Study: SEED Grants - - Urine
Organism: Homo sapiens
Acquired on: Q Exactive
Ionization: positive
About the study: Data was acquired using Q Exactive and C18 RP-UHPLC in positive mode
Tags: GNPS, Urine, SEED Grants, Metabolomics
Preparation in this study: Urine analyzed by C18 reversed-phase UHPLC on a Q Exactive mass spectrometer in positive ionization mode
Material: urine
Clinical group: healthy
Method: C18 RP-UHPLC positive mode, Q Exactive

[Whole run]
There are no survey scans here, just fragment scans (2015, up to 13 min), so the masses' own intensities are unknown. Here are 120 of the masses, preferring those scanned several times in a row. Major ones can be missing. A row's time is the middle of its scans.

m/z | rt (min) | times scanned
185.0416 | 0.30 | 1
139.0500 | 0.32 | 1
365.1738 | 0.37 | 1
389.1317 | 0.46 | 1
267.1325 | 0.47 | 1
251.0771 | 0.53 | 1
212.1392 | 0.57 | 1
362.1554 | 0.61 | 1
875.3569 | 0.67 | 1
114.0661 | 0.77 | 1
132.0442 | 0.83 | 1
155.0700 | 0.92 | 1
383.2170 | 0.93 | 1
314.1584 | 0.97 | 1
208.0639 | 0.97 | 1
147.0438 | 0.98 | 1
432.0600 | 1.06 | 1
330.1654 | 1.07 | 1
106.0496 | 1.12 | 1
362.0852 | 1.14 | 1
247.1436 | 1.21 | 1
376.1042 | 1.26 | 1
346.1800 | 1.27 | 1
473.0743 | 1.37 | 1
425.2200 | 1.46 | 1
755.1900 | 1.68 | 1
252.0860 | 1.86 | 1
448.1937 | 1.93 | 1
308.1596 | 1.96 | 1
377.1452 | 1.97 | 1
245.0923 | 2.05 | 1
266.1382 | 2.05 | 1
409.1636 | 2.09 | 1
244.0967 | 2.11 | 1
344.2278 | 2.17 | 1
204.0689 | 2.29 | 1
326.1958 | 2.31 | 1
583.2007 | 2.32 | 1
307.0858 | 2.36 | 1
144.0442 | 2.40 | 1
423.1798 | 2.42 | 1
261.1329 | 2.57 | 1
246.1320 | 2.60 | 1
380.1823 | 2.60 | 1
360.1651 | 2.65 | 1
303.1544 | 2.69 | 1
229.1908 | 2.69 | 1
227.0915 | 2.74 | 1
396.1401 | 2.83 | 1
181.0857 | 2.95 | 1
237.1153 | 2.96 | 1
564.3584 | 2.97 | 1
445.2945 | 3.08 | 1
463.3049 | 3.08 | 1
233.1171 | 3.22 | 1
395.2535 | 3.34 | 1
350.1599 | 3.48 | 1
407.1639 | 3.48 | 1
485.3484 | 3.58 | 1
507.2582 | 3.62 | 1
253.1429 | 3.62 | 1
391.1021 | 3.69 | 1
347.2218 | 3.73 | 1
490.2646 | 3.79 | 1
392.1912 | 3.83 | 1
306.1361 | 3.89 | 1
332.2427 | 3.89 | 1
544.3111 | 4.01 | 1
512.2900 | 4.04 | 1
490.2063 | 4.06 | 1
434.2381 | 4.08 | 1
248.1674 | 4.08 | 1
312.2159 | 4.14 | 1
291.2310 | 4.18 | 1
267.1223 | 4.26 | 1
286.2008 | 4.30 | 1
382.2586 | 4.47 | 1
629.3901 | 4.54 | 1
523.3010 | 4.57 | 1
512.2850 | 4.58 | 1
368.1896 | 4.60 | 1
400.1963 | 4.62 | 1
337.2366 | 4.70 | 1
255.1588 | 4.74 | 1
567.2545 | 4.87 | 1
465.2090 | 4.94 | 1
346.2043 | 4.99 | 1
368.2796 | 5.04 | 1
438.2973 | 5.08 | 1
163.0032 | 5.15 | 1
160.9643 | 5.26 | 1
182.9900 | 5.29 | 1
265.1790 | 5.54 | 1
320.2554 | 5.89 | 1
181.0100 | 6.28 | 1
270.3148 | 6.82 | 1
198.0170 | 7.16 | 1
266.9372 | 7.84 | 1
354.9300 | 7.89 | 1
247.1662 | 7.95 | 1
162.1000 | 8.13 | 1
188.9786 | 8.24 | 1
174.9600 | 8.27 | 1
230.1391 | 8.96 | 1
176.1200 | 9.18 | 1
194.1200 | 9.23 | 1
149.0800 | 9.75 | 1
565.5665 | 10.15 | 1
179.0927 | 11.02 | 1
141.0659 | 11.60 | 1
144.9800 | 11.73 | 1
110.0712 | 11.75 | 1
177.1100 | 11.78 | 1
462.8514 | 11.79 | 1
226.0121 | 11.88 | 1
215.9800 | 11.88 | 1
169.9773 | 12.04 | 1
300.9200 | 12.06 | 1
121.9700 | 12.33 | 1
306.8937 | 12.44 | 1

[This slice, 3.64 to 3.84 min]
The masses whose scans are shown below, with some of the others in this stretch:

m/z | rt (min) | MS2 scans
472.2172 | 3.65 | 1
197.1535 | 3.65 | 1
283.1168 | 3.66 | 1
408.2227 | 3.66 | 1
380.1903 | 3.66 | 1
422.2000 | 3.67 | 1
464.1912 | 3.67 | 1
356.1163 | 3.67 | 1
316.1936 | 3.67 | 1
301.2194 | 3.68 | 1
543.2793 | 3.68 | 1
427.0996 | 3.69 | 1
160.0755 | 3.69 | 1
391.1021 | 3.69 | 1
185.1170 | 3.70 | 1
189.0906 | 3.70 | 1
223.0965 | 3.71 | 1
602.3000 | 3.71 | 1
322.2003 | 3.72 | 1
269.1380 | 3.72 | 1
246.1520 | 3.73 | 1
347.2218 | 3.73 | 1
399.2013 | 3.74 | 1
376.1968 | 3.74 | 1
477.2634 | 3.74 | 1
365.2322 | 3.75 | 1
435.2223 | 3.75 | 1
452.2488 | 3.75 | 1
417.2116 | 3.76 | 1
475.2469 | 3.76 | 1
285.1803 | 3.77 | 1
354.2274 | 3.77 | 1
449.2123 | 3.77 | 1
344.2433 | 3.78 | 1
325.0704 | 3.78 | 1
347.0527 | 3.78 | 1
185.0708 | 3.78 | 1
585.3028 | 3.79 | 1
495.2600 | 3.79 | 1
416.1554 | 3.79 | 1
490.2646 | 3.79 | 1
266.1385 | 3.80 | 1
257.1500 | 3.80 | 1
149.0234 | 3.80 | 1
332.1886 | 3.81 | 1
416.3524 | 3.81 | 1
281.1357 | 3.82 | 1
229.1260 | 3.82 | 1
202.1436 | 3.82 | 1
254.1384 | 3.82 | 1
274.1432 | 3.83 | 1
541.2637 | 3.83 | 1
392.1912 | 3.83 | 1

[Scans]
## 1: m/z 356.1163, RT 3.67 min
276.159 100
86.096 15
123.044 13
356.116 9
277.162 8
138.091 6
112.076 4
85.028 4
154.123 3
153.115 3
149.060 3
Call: Likely formula C16H21NO6S ([M+H]+, ion C16H22NO6S+). Likely class: Organic sulfuric acids and derivatives.
Candidates for C16H21NO6S [M+H]+, with the chance of each:
- 0.09 O=C(C=CCCc1ccc(OS(=O)(=O)O)c(O)c1)N1CCCCC1 (in silico)
- 0.06 O=C(C=CCCc1ccc(O)c(OS(=O)(=O)O)c1)N1CCCCC1 (in silico)
- 0.85 none of these
Peak assignments:
- m/z 86.096 C5H12N+
- m/z 112.076 C6H10NO+
- m/z 123.044 C7H7O2+
- m/z 138.091 C8H12NO+
- m/z 276.159 C16H22NO3+
- m/z 356.116 C16H22NO6S+ precursor

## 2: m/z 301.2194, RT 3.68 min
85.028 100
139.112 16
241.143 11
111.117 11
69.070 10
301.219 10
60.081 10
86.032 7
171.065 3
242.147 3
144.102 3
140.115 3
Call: Tentative composition C16H30NO4+. The selected precursor is its M+1 isotope peak.

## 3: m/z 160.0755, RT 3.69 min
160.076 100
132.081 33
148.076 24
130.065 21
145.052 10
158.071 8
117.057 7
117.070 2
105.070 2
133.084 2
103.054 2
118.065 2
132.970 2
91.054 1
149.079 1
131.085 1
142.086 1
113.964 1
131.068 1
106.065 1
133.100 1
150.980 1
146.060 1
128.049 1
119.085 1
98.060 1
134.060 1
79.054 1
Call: Composition C10H10NO+; not identified further.
Peak assignments:
- m/z 103.054 C8H7+
- m/z 105.070 C8H9+
- m/z 117.057 C8H7N+•
- m/z 117.070 C9H9+
- m/z 118.065 C8H8N+
- m/z 130.065 C9H8N+
- m/z 132.081 C9H10N+
- m/z 145.052 C9H7NO+•

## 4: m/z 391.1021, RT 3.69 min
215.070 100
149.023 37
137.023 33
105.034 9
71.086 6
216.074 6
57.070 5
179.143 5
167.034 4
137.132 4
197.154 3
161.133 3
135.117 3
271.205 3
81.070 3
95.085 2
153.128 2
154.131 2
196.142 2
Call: Likely formula C19H18O9 ([M+H]+, ion C19H19O9+). Likely class: Organooxygen compounds.
Peak assignments:
- m/z 57.070 C4H9+
- m/z 71.086 C5H11+
- m/z 105.034 C7H5O+
- m/z 137.023 C7H5O3+
- m/z 149.023 C8H5O3+
- m/z 215.070 C13H11O3+

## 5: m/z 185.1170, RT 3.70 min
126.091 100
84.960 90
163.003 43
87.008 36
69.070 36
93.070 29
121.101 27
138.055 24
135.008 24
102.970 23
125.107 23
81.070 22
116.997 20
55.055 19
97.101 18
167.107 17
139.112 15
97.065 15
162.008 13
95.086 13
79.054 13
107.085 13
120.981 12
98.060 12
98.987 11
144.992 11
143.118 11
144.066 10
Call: Tentative composition C10H17O3+. Some main peaks are unassigned, so the spectrum may be mixed.

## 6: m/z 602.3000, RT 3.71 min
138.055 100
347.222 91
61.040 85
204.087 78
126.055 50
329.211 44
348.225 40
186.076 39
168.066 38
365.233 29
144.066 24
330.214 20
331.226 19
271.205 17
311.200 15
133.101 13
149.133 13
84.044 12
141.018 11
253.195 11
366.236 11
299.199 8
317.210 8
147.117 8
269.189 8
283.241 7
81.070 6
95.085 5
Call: Small ions: 168.066 C8H10NO3+, 149.133 C11H17+, 147.117 C11H15+, 144.066 C6H10NO3+, 138.055 C7H8NO2+, 133.101 C10H13+, 126.055 C6H8NO2+, 95.085 C7H11+, 84.044 C4H6NO+, 81.070 C6H9+. No formula scored well. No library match.

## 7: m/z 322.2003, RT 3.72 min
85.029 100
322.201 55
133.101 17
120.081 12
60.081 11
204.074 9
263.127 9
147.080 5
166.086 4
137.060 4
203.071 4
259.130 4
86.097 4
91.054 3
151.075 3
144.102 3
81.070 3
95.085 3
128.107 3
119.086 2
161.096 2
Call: Likely formula C18H27NO4 ([M+H]+, ion C18H28NO4+).
Peak assignments:
- m/z 60.081 C3H10N+
- m/z 85.029 C4H5O2+
- m/z 120.081 C8H10N+
- m/z 133.101 C10H13+
- m/z 137.060 C8H9O2+
- m/z 147.080 C10H11O+
- m/z 166.086 C9H12NO2+
- m/z 263.127 C15H19O4+
- m/z 322.201 C18H28NO4+ precursor

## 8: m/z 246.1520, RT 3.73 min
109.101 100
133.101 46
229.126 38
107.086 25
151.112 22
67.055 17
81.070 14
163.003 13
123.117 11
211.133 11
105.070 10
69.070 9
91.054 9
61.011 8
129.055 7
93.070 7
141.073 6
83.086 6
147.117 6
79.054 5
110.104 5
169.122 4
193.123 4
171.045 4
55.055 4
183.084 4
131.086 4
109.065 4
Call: Likely formula C12H20O2S ([M+NH4]+, ion C12H24NO2S+).
Peak assignments:
- m/z 61.011 C2H5S+
- m/z 67.055 C5H7+
- m/z 69.070 C5H9+
- m/z 79.054 C6H7+
- m/z 81.070 C6H9+
- m/z 83.086 C6H11+
- m/z 91.054 C7H7+
- m/z 93.070 C7H9+
- m/z 105.070 C8H9+
- m/z 107.086 C8H11+
- m/z 109.101 C8H13+
- m/z 123.117 C9H15+
- m/z 133.101 C10H13+
- m/z 141.073 C8H13S+
- m/z 147.117 C11H15+
- m/z 151.112 C10H15O+
- m/z 169.122 C10H17O2+
- m/z 229.126 C12H21O2S+

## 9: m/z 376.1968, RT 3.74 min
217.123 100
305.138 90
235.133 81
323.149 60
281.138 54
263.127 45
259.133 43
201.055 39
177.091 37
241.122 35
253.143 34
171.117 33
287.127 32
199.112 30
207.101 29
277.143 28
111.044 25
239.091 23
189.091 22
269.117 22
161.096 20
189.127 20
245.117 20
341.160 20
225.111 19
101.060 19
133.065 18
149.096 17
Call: Losses from the precursor: H2O + NH3 to 341.160. Tentative formulas, best first: C17H30NO8+ 0.78. If right, neutral C17H26O8, [M+NH4]+. Under C17H30NO8+: peaks explained: 341.160 C17H25O7+, 323.149 C17H23O6+, 305.138 C17H21O5+, 287.127 C17H19O4+, 281.138 C15H21O5+, 277.143 C16H21O4+, 263.127 C15H19O4+, 259.133 C16H19O3+, 253.143 C14H21O4+, 245.117 C15H17O3+, 241.122 C16H17O2+, 235.133 C14H19O3+, 225.111 C12H17O4+, 217.123 C14H17O2+, 201.055 C12H9O3+, 199.112 C14H15O+, 189.127 C13H17O+, 189.091 C12H13O2+, 177.091 C11H13O2+, 171.117 C13H15+, 161.096 C11H13O+, 149.096 C10H13O+, 133.065 C9H9O+, 111.044 C6H7O2+, 101.060 C5H9O2+. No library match.

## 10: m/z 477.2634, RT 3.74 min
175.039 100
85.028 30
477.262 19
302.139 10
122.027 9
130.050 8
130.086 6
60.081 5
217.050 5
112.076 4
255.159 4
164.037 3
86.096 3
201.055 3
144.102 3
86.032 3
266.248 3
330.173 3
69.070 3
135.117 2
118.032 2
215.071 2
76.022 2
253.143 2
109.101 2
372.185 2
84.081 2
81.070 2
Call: Tentative composition C22H41N2O7S+. This scan alone may not settle the call.
Peak assignments:
- m/z 60.081 C3H10N+
- m/z 85.028 C4H5O2+
- m/z 112.076 C6H10NO+
- m/z 122.027 C3H8NO2S+
- m/z 130.050 C5H8NO3+
- m/z 130.086 C6H12NO2+
- m/z 175.039 C10H7O3+
- m/z 477.262 C22H41N2O7S+ precursor

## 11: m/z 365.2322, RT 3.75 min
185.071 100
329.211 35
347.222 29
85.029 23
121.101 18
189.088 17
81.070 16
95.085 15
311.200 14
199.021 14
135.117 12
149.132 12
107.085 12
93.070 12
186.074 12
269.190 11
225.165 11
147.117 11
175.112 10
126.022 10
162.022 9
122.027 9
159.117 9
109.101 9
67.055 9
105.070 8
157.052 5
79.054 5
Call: Composition C21H33O5+; not identified further.
Candidates for C21H32O5 [M+H]+, with the chance of each:
- 0.26 Tetrahydrocortisone, CC12CCC(O)CC1CCC1C2C(=O)CC2(C)C1CCC2(O)C(=O)CO
- 0.12 18-Hydroxy-11-dehydrotetrahydrocorticosterone, CC12CCC(O)CC1CCC1C2C(=O)CC2(CO)C(C(=O)CO)CCC12
- 0.05 CC12CCC(=O)CC1CCC1C2C(=O)CC2(C)C1CCC2(O)C(O)CO
- 0.57 none of these
Peak assignments:
- m/z 67.055 C5H7+
- m/z 79.054 C6H7+
- m/z 81.070 C6H9+
- m/z 85.029 C4H5O2+
- m/z 93.070 C7H9+
- m/z 95.085 C7H11+
- m/z 105.070 C8H9+
- m/z 107.085 C8H11+
- m/z 109.101 C8H13+
- m/z 121.101 C9H13+
- m/z 135.117 C10H15+
- m/z 147.117 C11H15+
- m/z 149.132 C11H17+
- m/z 159.117 C12H15+
- m/z 175.112 C12H15O+
- m/z 269.190 C19H25O+
- m/z 311.200 C21H27O2+
- m/z 329.211 C21H29O3+
- m/z 347.222 C21H31O4+

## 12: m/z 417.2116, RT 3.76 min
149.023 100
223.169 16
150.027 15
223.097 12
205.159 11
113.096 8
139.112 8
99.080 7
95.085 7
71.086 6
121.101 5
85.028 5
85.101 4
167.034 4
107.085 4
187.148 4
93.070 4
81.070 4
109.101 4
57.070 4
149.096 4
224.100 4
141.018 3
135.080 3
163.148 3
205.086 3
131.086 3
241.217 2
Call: Tentative composition C20H33O9+.
Peak assignments:
- m/z 71.086 C5H11+
- m/z 81.070 C6H9+
- m/z 85.028 C4H5O2+
- m/z 85.101 C6H13+
- m/z 93.070 C7H9+
- m/z 95.085 C7H11+
- m/z 99.080 C6H11O+
- m/z 107.085 C8H11+
- m/z 113.096 C7H13O+
- m/z 121.101 C9H13+
- m/z 139.112 C9H15O+
- m/z 149.023 C8H5O3+
- m/z 167.034 C8H7O4+
- m/z 187.148 C14H19+
- m/z 205.159 C14H21O+
- m/z 223.097 C12H15O4+
- m/z 223.169 C14H23O2+

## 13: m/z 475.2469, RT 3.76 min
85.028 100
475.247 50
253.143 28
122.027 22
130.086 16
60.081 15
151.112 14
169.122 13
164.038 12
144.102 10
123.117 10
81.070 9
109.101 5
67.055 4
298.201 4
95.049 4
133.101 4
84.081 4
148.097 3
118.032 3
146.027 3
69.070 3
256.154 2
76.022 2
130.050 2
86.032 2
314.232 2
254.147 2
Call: Likely formula C22H38N2O7S ([M+H]+, ion C22H39N2O7S+).
Candidates for C22H38N2O7S [M+H]+, with the chance of each:
- 0.15 CCCCCC=CC(CC(=O)OC(CC(=O)[O-])C[N+](C)(C)C)SCC(NC(C)=O)C(=O)O (in silico)
- 0.85 none of these
Peak assignments:
- m/z 60.081 C3H10N+
- m/z 67.055 C5H7+
- m/z 81.070 C6H9+
- m/z 85.028 C4H5O2+
- m/z 95.049 C6H7O+
- m/z 109.101 C8H13+
- m/z 122.027 C3H8NO2S+
- m/z 123.117 C9H15+
- m/z 130.086 C6H12NO2+
- m/z 144.102 C7H14NO2+
- m/z 151.112 C10H15O+
- m/z 164.038 C5H10NO3S+
- m/z 169.122 C10H17O2+
- m/z 253.143 C14H21O4+
- m/z 298.201 C16H28NO4+
- m/z 475.247 C22H39N2O7S+ precursor

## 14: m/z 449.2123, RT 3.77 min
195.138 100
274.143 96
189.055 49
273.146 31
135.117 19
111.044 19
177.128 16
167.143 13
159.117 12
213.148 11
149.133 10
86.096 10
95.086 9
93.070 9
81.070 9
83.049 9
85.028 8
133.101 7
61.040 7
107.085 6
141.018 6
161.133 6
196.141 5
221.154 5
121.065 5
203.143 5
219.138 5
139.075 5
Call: Small ions: 167.143 C11H19O+, 161.133 C12H17+, 159.117 C12H15+, 149.133 C11H17+, 135.117 C10H15+, 133.101 C10H13+, 121.065 C8H9O+, 111.044 C6H7O2+, 107.085 C8H11+, 95.086 C7H11+, 93.070 C7H9+, 86.096 C5H12N+, 85.028 C4H5O2+, 83.049 C5H7O+, 81.070 C6H9+. No formula scored well. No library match.

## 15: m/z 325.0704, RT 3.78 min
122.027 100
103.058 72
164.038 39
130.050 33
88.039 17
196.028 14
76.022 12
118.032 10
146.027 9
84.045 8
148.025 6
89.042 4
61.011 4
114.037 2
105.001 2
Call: Tentatively CSCCCCNC(=S)SCC(NC(C)=O)C(=O)O (C11H20N2O3S3, [M+H]+).
Candidates for C11H20N2O3S3 [M+H]+, with the chance of each:
- 0.64 CSCCCCNC(=S)SCC(NC(C)=O)C(=O)O
- 0.36 none of these
Peak assignments:
- m/z 76.022 C2H6NS+
- m/z 84.045 C4H6NO+
- m/z 88.039 C3H6NO2+
- m/z 103.058 C5H11S+
- m/z 118.032 C4H8NOS+
- m/z 122.027 C3H8NO2S+
- m/z 130.050 C5H8NO3+
- m/z 146.027 C5H8NO2S+
- m/z 148.025 C5H10NS2+
- m/z 164.038 C5H10NO3S+
- m/z 196.028 C6H14NS3+

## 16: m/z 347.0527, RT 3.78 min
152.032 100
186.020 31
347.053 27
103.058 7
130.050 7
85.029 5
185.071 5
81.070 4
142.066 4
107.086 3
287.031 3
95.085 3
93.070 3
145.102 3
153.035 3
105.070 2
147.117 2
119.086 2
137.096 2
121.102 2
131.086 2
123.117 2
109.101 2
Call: Appears at about the same time as scan 15, and together they fit one molecule, C11H20N2O3S3, as [M+H]+ there and [M+Na]+ here. Tentatively CSCCCCNC(=S)SCC(NC(C)=O)C(=O)O (C11H20N2O3S3, [M+Na]+).
Candidates for C11H20N2O3S3 [M+Na]+, with the chance of each:
- 0.52 CSCCCCNC(=S)SCC(NC(C)=O)C(=O)O
- 0.48 none of these
Peak assignments:
- m/z 81.070 C6H9+
- m/z 85.029 C4H5O2+
- m/z 103.058 C5H11S+
- m/z 130.050 C5H8NO3+
- m/z 152.032 C5H7NNaO3+
- m/z 186.020 C5H9NNaO3S+
- m/z 347.053 C11H20N2NaO3S3+ precursor

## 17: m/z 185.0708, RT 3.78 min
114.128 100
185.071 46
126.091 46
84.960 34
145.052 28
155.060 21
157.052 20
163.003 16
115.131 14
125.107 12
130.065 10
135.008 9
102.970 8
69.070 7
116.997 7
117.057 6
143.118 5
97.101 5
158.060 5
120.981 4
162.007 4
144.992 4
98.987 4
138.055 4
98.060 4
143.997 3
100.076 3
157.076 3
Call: Likely formula C11H8N2O ([M+H]+, ion C11H9N2O+). Some main peaks are unassigned, so the spectrum may be mixed.

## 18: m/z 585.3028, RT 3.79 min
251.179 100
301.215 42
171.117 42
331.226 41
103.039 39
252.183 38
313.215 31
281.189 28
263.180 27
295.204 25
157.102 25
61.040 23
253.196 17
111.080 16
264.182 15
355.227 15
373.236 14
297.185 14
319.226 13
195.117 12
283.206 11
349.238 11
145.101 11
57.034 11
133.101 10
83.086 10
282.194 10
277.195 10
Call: Small ions: 171.117 C13H15+, 157.102 C12H13+, 145.101 C11H13+, 133.101 C10H13+, 111.080 C7H11O+, 103.039 C4H7O3+, 83.086 C6H11+, 57.034 C3H5O+. No formula scored well. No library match.

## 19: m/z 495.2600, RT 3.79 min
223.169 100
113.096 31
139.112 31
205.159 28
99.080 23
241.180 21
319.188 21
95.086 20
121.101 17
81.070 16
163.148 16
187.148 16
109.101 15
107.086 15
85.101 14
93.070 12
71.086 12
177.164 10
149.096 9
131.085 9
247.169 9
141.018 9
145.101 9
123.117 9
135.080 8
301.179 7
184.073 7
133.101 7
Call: Small ions: 163.148 C12H19+, 149.096 C10H13O+, 145.101 C11H13+, 139.112 C9H15O+, 135.080 C9H11O+, 133.101 C10H13+, 131.085 C10H11+, 123.117 C9H15+, 121.101 C9H13+, 113.096 C7H13O+, 109.101 C8H13+, 107.086 C8H11+, 99.080 C6H11O+, 95.086 C7H11+, 93.070 C7H9+, 85.101 C6H13+, 81.070 C6H9+, 71.086 C5H11+. Tentative formulas, best first: C26H39O9+ 0.22; C27H35N4O5+ 0.11. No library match.

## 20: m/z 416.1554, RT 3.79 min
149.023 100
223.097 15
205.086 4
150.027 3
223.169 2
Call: [M+NH4]+ of C18H22O10; a weak lead is CCCCOC(=O)c1ccccc1C(=O)OC1OC(C(=O)O)C(O)C(O)C1O or something close to it.
Peak assignments:
- m/z 149.023 C8H5O3+
- m/z 205.086 C12H13O3+
- m/z 223.097 C12H15O4+

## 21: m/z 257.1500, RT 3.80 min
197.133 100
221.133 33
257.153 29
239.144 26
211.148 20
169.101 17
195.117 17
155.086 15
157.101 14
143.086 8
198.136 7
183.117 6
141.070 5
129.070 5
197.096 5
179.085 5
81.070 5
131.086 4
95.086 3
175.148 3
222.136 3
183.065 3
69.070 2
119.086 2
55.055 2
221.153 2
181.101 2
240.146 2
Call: No formula scored well. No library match.

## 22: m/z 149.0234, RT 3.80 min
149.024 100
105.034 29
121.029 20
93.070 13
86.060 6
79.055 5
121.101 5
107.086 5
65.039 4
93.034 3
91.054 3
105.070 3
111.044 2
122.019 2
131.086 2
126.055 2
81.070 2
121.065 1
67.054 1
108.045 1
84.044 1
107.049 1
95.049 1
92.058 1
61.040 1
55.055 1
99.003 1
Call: Composition C8H5O3+; not identified further.
Peak assignments:
- m/z 65.039 C5H5+
- m/z 93.034 C6H5O+
- m/z 105.034 C7H5O+
- m/z 121.029 C7H5O2+
- m/z 149.024 C8H5O3+ precursor

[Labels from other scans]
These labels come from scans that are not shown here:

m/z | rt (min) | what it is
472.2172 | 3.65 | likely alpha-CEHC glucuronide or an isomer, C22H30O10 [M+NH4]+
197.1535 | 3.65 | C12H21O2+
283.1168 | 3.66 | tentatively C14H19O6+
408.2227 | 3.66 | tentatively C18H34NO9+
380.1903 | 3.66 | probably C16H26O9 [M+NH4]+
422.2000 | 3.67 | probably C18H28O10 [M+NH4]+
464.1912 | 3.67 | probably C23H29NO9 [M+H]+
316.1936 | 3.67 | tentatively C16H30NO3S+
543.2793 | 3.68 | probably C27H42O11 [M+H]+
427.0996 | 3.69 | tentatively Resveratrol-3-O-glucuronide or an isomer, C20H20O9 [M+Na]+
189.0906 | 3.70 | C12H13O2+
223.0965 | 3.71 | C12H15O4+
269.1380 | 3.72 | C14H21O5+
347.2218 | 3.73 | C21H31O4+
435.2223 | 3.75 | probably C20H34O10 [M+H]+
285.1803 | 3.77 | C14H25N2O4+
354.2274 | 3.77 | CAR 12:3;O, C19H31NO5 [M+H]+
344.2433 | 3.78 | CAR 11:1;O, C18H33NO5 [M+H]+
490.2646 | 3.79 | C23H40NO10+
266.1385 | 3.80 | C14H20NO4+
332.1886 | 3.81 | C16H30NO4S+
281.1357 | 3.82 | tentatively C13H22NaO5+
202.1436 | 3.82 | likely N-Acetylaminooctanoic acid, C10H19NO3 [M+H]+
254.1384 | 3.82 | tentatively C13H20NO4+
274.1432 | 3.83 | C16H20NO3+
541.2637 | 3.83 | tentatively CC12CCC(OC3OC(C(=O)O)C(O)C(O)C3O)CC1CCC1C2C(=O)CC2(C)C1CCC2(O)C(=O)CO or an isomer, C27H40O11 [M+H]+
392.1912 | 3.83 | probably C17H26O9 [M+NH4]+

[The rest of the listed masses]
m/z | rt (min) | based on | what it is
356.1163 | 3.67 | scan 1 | probably C16H21NO6S [M+H]+
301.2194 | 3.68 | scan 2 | perhaps an isotope peak of C16H30NO4+
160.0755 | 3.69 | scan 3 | C10H10NO+
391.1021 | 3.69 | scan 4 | probably C19H18O9 [M+H]+
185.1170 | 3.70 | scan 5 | tentatively C10H17O3+ (the spectrum may be mixed)
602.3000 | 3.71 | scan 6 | unknown
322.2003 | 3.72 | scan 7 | probably C18H27NO4 [M+H]+
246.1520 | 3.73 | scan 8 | probably C12H20O2S [M+NH4]+
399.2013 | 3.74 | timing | probably [M+H-2H2O]+ of the molecule that gives 435.2223 (C20H34O10)
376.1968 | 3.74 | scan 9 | unknown
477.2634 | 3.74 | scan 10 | tentatively C22H41N2O7S+
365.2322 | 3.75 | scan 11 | C21H33O5+
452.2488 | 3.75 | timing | probably [M+NH4]+ of the molecule that gives 435.2223 (C20H34O10)
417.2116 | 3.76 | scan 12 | tentatively C20H33O9+
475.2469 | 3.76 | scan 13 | probably C22H38N2O7S [M+H]+
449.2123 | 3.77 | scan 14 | unknown
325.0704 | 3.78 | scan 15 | tentatively CSCCCCNC(=S)SCC(NC(C)=O)C(=O)O, C11H20N2O3S3 [M+H]+
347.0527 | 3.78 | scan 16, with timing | probably [M+Na]+ of the molecule that gives 325.0704 (tentatively CSCCCCNC(=S)SCC(NC(C)=O)C(=O)O)
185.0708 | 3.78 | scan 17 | probably C11H8N2O [M+H]+ (the spectrum may be mixed)
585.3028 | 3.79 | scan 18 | unknown
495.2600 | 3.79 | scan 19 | unknown
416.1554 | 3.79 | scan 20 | tentatively CCCCOC(=O)c1ccccc1C(=O)OC1OC(C(=O)O)C(O)C(O)C1O or an isomer, C18H22O10 [M+NH4]+, usually a lab contaminant
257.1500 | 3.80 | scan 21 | unknown
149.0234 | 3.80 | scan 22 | C8H5O3+
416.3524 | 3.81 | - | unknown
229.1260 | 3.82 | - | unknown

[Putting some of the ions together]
- At 3.75 min, 3 masses probably come from one molecule, C20H34O10: 435.2223 [M+H]+, 452.2488 [M+NH4]+ and 399.2013 [M+H-2H2O]+.
- At 3.78 min, 2 masses probably come from one molecule, tentatively CSCCCCNC(=S)SCC(NC(C)=O)C(=O)O (C11H20N2O3S3): 325.0704 [M+H]+ and 347.0527 [M+Na]+.